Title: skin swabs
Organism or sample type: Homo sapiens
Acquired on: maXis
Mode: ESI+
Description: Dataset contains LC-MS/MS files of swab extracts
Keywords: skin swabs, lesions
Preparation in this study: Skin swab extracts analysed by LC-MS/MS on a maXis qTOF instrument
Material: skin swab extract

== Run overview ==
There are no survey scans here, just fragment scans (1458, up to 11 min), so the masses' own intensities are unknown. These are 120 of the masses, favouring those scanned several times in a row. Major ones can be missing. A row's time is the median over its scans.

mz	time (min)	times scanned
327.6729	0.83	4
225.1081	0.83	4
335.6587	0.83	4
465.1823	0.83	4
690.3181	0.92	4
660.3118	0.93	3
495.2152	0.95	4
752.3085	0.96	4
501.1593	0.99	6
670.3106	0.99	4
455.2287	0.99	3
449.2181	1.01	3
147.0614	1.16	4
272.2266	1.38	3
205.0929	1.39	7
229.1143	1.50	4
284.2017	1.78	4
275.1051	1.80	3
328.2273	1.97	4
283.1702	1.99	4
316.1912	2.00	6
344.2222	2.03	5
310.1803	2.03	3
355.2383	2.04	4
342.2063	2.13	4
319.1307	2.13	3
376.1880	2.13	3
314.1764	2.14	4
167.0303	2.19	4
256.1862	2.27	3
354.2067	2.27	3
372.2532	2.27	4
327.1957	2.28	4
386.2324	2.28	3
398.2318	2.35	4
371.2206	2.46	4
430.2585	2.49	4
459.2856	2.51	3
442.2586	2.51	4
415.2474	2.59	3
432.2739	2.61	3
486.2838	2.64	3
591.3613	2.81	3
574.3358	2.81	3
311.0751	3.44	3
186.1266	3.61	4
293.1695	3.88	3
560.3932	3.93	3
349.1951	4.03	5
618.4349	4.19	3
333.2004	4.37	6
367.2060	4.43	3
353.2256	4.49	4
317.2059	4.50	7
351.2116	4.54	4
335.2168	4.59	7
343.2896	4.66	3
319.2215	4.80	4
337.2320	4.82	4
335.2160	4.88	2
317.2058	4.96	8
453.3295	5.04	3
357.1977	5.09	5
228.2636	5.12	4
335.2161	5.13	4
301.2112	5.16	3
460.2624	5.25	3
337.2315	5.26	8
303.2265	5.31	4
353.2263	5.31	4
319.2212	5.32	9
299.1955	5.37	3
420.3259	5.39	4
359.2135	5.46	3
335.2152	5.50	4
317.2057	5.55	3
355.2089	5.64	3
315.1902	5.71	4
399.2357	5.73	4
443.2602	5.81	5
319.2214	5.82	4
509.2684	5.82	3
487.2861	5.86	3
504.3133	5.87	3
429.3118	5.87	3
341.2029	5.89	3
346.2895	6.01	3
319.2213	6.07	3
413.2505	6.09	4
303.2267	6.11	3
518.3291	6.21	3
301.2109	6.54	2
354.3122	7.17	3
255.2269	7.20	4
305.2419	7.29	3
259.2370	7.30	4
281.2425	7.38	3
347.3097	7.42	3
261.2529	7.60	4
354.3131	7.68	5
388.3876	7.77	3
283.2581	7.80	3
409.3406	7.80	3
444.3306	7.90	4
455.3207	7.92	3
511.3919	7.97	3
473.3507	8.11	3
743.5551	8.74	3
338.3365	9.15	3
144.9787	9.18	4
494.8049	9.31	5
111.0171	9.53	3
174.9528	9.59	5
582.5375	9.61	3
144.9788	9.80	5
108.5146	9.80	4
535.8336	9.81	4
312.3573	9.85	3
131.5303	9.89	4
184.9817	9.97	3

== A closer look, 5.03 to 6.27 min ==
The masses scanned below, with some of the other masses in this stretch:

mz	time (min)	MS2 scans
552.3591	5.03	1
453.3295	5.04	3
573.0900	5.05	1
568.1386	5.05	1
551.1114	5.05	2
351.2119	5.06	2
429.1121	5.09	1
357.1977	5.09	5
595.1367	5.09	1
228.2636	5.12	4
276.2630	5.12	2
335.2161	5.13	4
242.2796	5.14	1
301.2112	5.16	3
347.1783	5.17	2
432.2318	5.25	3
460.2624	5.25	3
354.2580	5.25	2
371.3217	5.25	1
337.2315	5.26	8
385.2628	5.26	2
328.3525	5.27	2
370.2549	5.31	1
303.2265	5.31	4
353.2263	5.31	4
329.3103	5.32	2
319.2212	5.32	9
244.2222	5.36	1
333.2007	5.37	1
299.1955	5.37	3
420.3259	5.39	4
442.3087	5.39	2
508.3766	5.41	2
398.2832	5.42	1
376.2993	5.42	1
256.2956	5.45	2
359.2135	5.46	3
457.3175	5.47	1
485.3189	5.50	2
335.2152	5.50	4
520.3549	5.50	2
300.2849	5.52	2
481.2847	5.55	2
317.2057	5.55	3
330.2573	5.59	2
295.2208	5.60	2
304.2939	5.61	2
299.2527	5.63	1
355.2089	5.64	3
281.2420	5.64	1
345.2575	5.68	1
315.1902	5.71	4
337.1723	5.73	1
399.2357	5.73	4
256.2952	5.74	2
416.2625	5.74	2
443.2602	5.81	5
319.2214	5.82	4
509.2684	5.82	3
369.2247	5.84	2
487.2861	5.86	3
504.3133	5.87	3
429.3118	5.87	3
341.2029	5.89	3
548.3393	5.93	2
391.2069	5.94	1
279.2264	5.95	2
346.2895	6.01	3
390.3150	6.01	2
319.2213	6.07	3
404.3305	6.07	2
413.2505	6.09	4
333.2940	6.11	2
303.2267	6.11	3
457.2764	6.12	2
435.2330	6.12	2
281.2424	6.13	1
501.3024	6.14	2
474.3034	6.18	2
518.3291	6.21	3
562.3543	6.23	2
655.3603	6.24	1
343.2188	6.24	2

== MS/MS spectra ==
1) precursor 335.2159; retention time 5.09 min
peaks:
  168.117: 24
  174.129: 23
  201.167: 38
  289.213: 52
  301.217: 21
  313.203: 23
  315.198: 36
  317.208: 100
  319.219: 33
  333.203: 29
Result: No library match. No confident formula. Mass differences fit H2O to 317.208, CH2O2 to 289.213.

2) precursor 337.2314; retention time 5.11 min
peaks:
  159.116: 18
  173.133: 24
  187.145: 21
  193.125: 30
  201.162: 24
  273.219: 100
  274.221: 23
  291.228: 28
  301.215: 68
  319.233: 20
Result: Best ion formula, uncertain: C20H31O4+. The selected precursor is its M+2 isotope peak.

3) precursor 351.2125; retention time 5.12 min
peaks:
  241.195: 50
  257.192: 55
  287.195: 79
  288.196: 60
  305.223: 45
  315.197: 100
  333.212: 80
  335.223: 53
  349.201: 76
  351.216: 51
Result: Best ion formula, uncertain: C20H31O5+. This scan alone may not settle the call. Much of the strong signal is not assigned to this ion.

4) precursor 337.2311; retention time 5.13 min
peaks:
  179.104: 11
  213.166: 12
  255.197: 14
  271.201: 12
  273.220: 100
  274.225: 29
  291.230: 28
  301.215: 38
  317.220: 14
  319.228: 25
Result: Best ion formula, uncertain: C20H31O4+. The selected precursor is its M+2 isotope peak. Estimated probability 0.69.

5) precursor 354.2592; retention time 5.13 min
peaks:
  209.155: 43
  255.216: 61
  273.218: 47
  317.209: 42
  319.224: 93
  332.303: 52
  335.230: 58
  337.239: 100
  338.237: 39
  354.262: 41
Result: Best ion formula, uncertain: C20H36NO4+. This scan alone may not settle the call. Much of the strong signal is not assigned to this ion.

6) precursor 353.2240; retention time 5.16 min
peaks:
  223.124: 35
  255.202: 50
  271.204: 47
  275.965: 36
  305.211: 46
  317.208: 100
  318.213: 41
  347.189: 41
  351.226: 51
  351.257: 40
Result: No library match. No confident formula.

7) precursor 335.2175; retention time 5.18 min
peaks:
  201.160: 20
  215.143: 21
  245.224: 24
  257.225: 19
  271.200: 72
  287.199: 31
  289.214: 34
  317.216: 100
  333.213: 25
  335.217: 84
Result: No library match. No confident formula. Mass differences fit CH2O2 to 289.214, CH2O2 + H2O to 271.200.

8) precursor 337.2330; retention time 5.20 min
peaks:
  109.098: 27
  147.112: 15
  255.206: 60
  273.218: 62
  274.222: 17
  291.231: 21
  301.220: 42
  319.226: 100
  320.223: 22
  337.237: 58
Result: Ion formula C20H33O4+; adduct and structure open. This scan alone may not settle the call.

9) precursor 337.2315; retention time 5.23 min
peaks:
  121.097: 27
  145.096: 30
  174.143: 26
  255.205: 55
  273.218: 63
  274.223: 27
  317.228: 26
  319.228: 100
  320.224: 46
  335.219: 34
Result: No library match. No confident formula.

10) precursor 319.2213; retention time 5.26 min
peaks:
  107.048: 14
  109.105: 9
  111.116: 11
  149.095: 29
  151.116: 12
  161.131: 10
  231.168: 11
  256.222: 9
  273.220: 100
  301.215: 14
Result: Best ion formula, uncertain: C20H29O3+. The selected precursor is its M+2 isotope peak. Estimated probability 0.54.

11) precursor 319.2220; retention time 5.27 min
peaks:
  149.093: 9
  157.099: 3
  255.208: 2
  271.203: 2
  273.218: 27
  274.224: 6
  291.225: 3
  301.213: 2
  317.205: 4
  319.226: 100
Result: Best ion formula, uncertain: C15H31N2O5+. Estimated probability 0.65.
Peak assignments:
  319.226 = C15H31N2O5+ precursor
  301.213 = C15H29N2O4+ loss of H2O
  291.225 = C14H31N2O4+ loss of CO
  273.218 = C14H29N2O3+ loss of CH2O2
  271.203 = C14H27N2O3+ loss of CH4O2
  255.208 = C14H27N2O2+ loss of CH2O2 + H2O
  157.099 = C7H13N2O2+
  149.093 = C5H13N2O3+

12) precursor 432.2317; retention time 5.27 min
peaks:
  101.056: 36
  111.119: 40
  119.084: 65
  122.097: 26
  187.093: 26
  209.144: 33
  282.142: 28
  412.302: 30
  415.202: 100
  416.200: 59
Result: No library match. No confident formula. Mass differences fit NH3 to 415.202. Small ions: 122.097 C8H12N+.

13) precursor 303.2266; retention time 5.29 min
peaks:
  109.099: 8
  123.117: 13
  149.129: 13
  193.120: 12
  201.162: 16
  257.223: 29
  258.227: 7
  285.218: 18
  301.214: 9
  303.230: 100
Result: Ion C15H31N2O4+; neutral C15H30N2O4, RDBE 2; structure open.
Peak assignments:
  303.230 = C15H31N2O4+ precursor
  285.218 = C15H29N2O3+ loss of H2O
  257.223 = C14H29N2O2+ loss of CH2O2
  201.162 = C10H21N2O2+
  149.129 = C6H17N2O2+
  123.117 = C9H15+

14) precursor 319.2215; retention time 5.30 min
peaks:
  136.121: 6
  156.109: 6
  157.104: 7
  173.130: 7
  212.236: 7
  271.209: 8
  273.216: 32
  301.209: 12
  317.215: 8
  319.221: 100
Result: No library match. Formula candidates: C15H31N2O5+, score 0.57. If right, neutral C15H30N2O5, [M+H]+. If C15H31N2O5+: assigned product ions: 301.209 C15H29N2O4+, 273.216 C14H29N2O3+, 212.236 C14H30N+, 173.130 C8H17N2O2+. Mass differences fit H2O to 301.209, CH2O2 to 273.216.

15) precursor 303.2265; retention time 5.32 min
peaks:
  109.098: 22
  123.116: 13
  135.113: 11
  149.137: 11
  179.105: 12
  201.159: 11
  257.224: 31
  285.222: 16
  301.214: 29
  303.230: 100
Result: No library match. No confident formula.

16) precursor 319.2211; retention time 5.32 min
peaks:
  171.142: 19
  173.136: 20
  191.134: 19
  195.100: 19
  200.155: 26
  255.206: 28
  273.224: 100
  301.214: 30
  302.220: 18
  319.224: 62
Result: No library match. No confident formula. Mass differences fit CH2O2 + H2O to 255.206.

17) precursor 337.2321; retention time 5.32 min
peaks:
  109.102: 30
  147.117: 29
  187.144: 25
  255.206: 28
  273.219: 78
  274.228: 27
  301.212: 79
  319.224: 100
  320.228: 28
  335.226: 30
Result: Best ion formula, uncertain: C20H31O4+. The selected precursor is its M+2 isotope peak.

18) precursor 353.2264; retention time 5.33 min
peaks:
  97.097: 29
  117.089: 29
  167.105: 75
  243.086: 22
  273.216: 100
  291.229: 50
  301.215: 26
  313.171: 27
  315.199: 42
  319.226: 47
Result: Best ion formula, uncertain: C22H29N2O2+. This scan alone may not settle the call. Much of the strong signal is not assigned to this ion.

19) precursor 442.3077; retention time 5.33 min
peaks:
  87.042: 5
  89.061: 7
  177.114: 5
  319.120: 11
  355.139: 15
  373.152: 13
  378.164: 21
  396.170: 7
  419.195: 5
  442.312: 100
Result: Best ion formula, uncertain: C22H45NNaO6+. This ion alone may not settle the call.

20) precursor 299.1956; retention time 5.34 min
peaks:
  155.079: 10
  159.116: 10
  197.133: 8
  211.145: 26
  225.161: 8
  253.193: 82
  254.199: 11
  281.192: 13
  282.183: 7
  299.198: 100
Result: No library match. Formula candidates: C15H27N2O4+, score 0.78. If right, neutral C15H26N2O4, [M+H]+. If C15H27N2O4+: assigned ions: 253.193 C14H25N2O2+, 225.161 C12H21N2O2+, 211.145 C11H19N2O2+, 159.116 C12H15+.

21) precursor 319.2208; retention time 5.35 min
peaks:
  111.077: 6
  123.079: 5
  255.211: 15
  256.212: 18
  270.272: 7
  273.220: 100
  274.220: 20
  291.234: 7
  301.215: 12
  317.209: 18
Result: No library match. Formula candidates: C15H31N2O5+, score 0.20.

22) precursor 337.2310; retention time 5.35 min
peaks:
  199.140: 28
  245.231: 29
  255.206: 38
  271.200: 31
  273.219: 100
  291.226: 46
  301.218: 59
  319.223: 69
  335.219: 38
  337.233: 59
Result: Best ion formula, uncertain: C20H31O4+. The selected precursor is its M+2 isotope peak.

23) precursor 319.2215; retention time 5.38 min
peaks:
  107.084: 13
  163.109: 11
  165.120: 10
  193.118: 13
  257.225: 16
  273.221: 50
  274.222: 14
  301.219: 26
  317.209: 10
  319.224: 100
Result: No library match. No confident formula.

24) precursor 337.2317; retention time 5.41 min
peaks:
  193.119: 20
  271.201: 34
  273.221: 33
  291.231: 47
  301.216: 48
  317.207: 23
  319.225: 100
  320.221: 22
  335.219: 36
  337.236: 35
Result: Best ion formula, uncertain: C20H31O4+. The selected precursor is its M+2 isotope peak.

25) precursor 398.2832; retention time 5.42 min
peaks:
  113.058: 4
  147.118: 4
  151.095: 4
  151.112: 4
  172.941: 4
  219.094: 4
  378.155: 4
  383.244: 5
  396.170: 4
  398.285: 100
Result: Ion formula C20H41NNaO5+; adduct and structure open. This ion alone may not settle the call.

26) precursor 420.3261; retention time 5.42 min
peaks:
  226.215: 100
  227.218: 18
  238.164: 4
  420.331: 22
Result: Tentatively CCCCCCCCCCCC(=O)NCCOCCOCCOCCOCCO or a related isomer (C22H45NO6, [M+H]+). This scan alone may not settle the call. Estimated probability 0.54.
Peak assignments:
  420.331 = C22H46NO6+ precursor
  238.164 = C10H24NO5+
  226.215 = C14H28NO+

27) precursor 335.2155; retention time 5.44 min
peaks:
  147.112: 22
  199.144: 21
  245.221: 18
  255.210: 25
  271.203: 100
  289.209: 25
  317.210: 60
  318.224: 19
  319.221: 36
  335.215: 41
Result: Best ion formula, uncertain: C20H29O4+. The selected precursor is its M+2 isotope peak.

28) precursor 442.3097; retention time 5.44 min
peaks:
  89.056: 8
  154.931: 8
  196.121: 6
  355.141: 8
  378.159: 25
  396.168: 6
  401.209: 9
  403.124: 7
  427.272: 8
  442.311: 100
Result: Comes out with scan 26, and together they fit one molecule, C22H45NO6, as [M+H]+ there and [M+Na]+ here. That would make the ion C22H45NNaO6+.

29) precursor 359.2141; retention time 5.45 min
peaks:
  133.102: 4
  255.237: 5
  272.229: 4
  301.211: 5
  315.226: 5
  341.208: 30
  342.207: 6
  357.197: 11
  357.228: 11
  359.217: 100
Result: Best ion formula, uncertain: C21H28FN2O2+.

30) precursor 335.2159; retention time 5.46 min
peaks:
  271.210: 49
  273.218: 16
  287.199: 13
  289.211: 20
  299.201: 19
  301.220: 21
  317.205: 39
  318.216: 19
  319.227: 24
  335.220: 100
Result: Best ion formula, uncertain: C20H29O4+. The selected precursor is its M+2 isotope peak.

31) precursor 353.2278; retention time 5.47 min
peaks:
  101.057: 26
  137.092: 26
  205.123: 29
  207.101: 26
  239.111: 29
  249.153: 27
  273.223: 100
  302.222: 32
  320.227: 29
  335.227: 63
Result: Best ion formula, uncertain: C20H33O5+. This scan alone may not settle the call. Much of the strong signal is not assigned to this ion.

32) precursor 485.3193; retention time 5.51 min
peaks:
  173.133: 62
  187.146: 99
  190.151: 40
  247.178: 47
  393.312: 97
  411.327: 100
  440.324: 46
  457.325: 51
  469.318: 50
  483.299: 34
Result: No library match. No confident formula. Mass differences fit CO to 457.325.

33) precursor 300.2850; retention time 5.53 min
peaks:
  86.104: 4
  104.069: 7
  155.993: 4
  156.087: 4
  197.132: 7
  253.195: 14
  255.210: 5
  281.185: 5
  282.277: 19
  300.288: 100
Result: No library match. No confident formula. Small ions: 104.069 C4H10NO2+.

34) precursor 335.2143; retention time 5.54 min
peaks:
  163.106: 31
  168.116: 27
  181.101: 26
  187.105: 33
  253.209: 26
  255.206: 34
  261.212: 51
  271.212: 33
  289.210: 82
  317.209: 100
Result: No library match. No confident formula. Mass differences fit CH2O2 to 289.210, C2H2O3 to 261.212.

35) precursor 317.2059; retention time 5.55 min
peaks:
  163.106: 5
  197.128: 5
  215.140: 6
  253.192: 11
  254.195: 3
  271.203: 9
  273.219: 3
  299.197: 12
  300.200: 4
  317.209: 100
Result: Best ion formula, uncertain: C20H27O3+. The selected precursor is its M+2 isotope peak.

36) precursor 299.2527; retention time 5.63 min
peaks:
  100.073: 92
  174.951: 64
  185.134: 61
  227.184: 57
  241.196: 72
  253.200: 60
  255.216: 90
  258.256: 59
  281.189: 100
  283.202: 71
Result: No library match. No confident formula.

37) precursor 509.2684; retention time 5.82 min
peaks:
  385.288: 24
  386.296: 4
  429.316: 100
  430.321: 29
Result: C22H46NaO9S+; most likely C22H46O9S as [M+Na]+. No structure assigned. Estimated probability 0.92. Likely class: Organic sulfuric acids and derivatives.
Peak assignments:
  429.316 = C22H46NaO6+ loss of SO3
  385.288 = C20H42NaO5+
Candidates for C22H46O9S [M+Na]+, with the chance of each:
  43% C12-alkyl-5-ethoxy-sulfate, CCCCCCCCCCCCOCCOCCOCCOCCOCCOS(=O)(=O)O
  57% not listed

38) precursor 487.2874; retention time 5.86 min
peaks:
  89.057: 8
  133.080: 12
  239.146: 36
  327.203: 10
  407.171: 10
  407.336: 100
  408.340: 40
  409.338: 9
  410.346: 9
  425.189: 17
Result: Elutes with scan 37, and the two masses fit one molecule, C22H46O9S, as [M+Na]+ there and [M+H]+ here. Tentatively C12-alkyl-5-ethoxy-sulfate, CCCCCCCCCCCCOCCOCCOCCOCCOCCOS(=O)(=O)O or a related isomer (C22H46O9S, [M+H]+). This scan alone may not settle the call. Estimated probability 0.58.
Peak assignments:
  407.336 = C22H47O6+ loss of SO3
  327.203 = C14H31O8+

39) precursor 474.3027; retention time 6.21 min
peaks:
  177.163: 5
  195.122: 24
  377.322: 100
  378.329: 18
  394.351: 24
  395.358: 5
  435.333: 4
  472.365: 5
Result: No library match. Formula candidates: C28H44NO3S+, score 0.13.

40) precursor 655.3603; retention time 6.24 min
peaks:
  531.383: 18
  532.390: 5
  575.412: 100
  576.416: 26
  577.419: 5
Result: Tentatively CCCCCCCCCCCCCOCCOCCOCCOCCOCCOCCOCCOCCOS(=O)(=O)O or a related isomer (C29H60O12S, [M+Na]+). Estimated probability 0.54. Likely class: Organic sulfuric acids and derivatives.
Peak assignments:
  575.412 = C29H60NaO9+ loss of SO3
  531.383 = C27H56NaO8+

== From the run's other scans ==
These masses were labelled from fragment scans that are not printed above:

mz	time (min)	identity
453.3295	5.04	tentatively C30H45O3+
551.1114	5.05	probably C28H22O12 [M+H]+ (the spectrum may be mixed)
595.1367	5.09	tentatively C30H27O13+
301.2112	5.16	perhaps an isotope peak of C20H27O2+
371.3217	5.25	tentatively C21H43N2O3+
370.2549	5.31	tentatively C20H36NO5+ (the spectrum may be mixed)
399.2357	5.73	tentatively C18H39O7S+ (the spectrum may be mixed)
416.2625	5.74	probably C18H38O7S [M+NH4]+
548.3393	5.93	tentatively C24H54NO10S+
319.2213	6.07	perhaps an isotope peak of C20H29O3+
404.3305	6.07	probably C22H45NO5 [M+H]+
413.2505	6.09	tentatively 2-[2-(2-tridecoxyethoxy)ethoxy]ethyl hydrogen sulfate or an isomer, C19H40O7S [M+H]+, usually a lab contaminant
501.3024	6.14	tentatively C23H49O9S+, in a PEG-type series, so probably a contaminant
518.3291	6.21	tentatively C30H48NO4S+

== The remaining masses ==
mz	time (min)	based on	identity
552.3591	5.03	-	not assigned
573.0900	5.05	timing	probably [M+Na]+ of the molecule that gives 551.1114 (C28H22O12)
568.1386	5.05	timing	probably [M+NH4]+ of the molecule that gives 551.1114 (C28H22O12)
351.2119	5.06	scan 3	tentatively C20H31O5+ (the spectrum may be mixed)
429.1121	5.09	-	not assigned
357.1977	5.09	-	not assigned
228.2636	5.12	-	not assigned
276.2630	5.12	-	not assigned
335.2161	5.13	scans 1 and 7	not assigned
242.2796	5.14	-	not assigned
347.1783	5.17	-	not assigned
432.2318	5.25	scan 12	not assigned
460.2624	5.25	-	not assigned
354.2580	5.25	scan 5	tentatively C20H36NO4+ (the spectrum may be mixed)
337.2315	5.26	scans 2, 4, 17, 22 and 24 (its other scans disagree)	perhaps an isotope peak of C20H31O4+
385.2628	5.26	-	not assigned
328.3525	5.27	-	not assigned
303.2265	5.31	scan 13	C15H31N2O4+
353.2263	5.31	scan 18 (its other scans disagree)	tentatively C22H29N2O2+ (the spectrum may be mixed)
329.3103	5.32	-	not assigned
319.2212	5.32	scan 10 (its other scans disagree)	perhaps an isotope peak of C20H29O3+
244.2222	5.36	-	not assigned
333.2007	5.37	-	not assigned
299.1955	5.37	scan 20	not assigned
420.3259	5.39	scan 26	tentatively CCCCCCCCCCCC(=O)NCCOCCOCCOCCOCCO or an isomer, C22H45NO6 [M+H]+, usually a lab contaminant
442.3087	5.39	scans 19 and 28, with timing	probably [M+Na]+ of the molecule that gives 420.3259 (tentatively CCCCCCCCCCCC(=O)NCCOCCOCCOCCOCCO or an isomer), usually a lab contaminant
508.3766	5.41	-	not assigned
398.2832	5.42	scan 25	probably C20H41NNaO5+
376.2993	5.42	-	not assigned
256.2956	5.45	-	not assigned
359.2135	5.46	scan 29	tentatively C21H28FN2O2+
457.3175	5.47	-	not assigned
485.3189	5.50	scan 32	not assigned
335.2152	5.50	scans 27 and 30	perhaps an isotope peak of C20H29O4+
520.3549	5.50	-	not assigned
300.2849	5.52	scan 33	not assigned
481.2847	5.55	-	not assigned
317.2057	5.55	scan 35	perhaps an isotope peak of C20H27O3+
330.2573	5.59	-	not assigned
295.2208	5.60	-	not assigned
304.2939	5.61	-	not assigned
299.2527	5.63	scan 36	not assigned
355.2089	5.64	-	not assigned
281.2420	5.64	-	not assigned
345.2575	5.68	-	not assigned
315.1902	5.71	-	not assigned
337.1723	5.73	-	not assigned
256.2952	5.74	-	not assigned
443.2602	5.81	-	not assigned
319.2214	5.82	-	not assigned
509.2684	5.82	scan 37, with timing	probably [M+Na]+ of the molecule that gives 487.2861 (tentatively C12-alkyl-5-ethoxy-sulfate or an isomer), usually a lab contaminant
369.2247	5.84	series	likely an ethoxylated polymer, one of a series 44.026 Da apart in neutral mass
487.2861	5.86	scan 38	tentatively C12-alkyl-5-ethoxy-sulfate or an isomer, C22H46O9S [M+H]+, usually a lab contaminant
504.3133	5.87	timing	probably [M+NH4]+ of the molecule that gives 487.2861 (tentatively C12-alkyl-5-ethoxy-sulfate or an isomer), usually a lab contaminant
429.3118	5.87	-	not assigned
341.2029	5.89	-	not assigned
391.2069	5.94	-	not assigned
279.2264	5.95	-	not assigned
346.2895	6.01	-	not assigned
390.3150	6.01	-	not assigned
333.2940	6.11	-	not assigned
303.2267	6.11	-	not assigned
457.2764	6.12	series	likely an ethoxylated polymer, one of a series 44.026 Da apart in neutral mass
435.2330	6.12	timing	probably [M+Na]+ of the molecule that gives 413.2505 (C19H40O7S), usually a lab contaminant
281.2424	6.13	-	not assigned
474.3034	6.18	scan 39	not assigned
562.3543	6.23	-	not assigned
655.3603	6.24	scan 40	tentatively CCCCCCCCCCCCCOCCOCCOCCOCCOCCOCCOCCOCCOS(=O)(=O)O or an isomer, C29H60O12S [M+Na]+, usually a lab contaminant
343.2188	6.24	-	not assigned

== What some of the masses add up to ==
- At 5.05 min, 3 masses probably come from one molecule, C28H22O12: 551.1114 [M+H]+, 573.0900 [M+Na]+ and 568.1386 [M+NH4]+.
- At 5.39 min, 2 masses probably come from one molecule, tentatively CCCCCCCCCCCC(=O)NCCOCCOCCOCCOCCO or an isomer (C22H45NO6), usually a lab contaminant: 420.3259 [M+H]+ and 442.3087 [M+Na]+.
- At 5.86 min, 3 masses probably come from one molecule, tentatively C12-alkyl-5-ethoxy-sulfate or an isomer (C22H46O9S), usually a lab contaminant: 487.2861 [M+H]+, 509.2684 [M+Na]+ and 504.3133 [M+NH4]+.
- At 6.09 min, 2 masses probably come from one molecule, tentatively 2-[2-(2-tridecoxyethoxy)ethoxy]ethyl hydrogen sulfate or an isomer (C19H40O7S), usually a lab contaminant: 413.2505 [M+H]+ and 435.2330 [M+Na]+.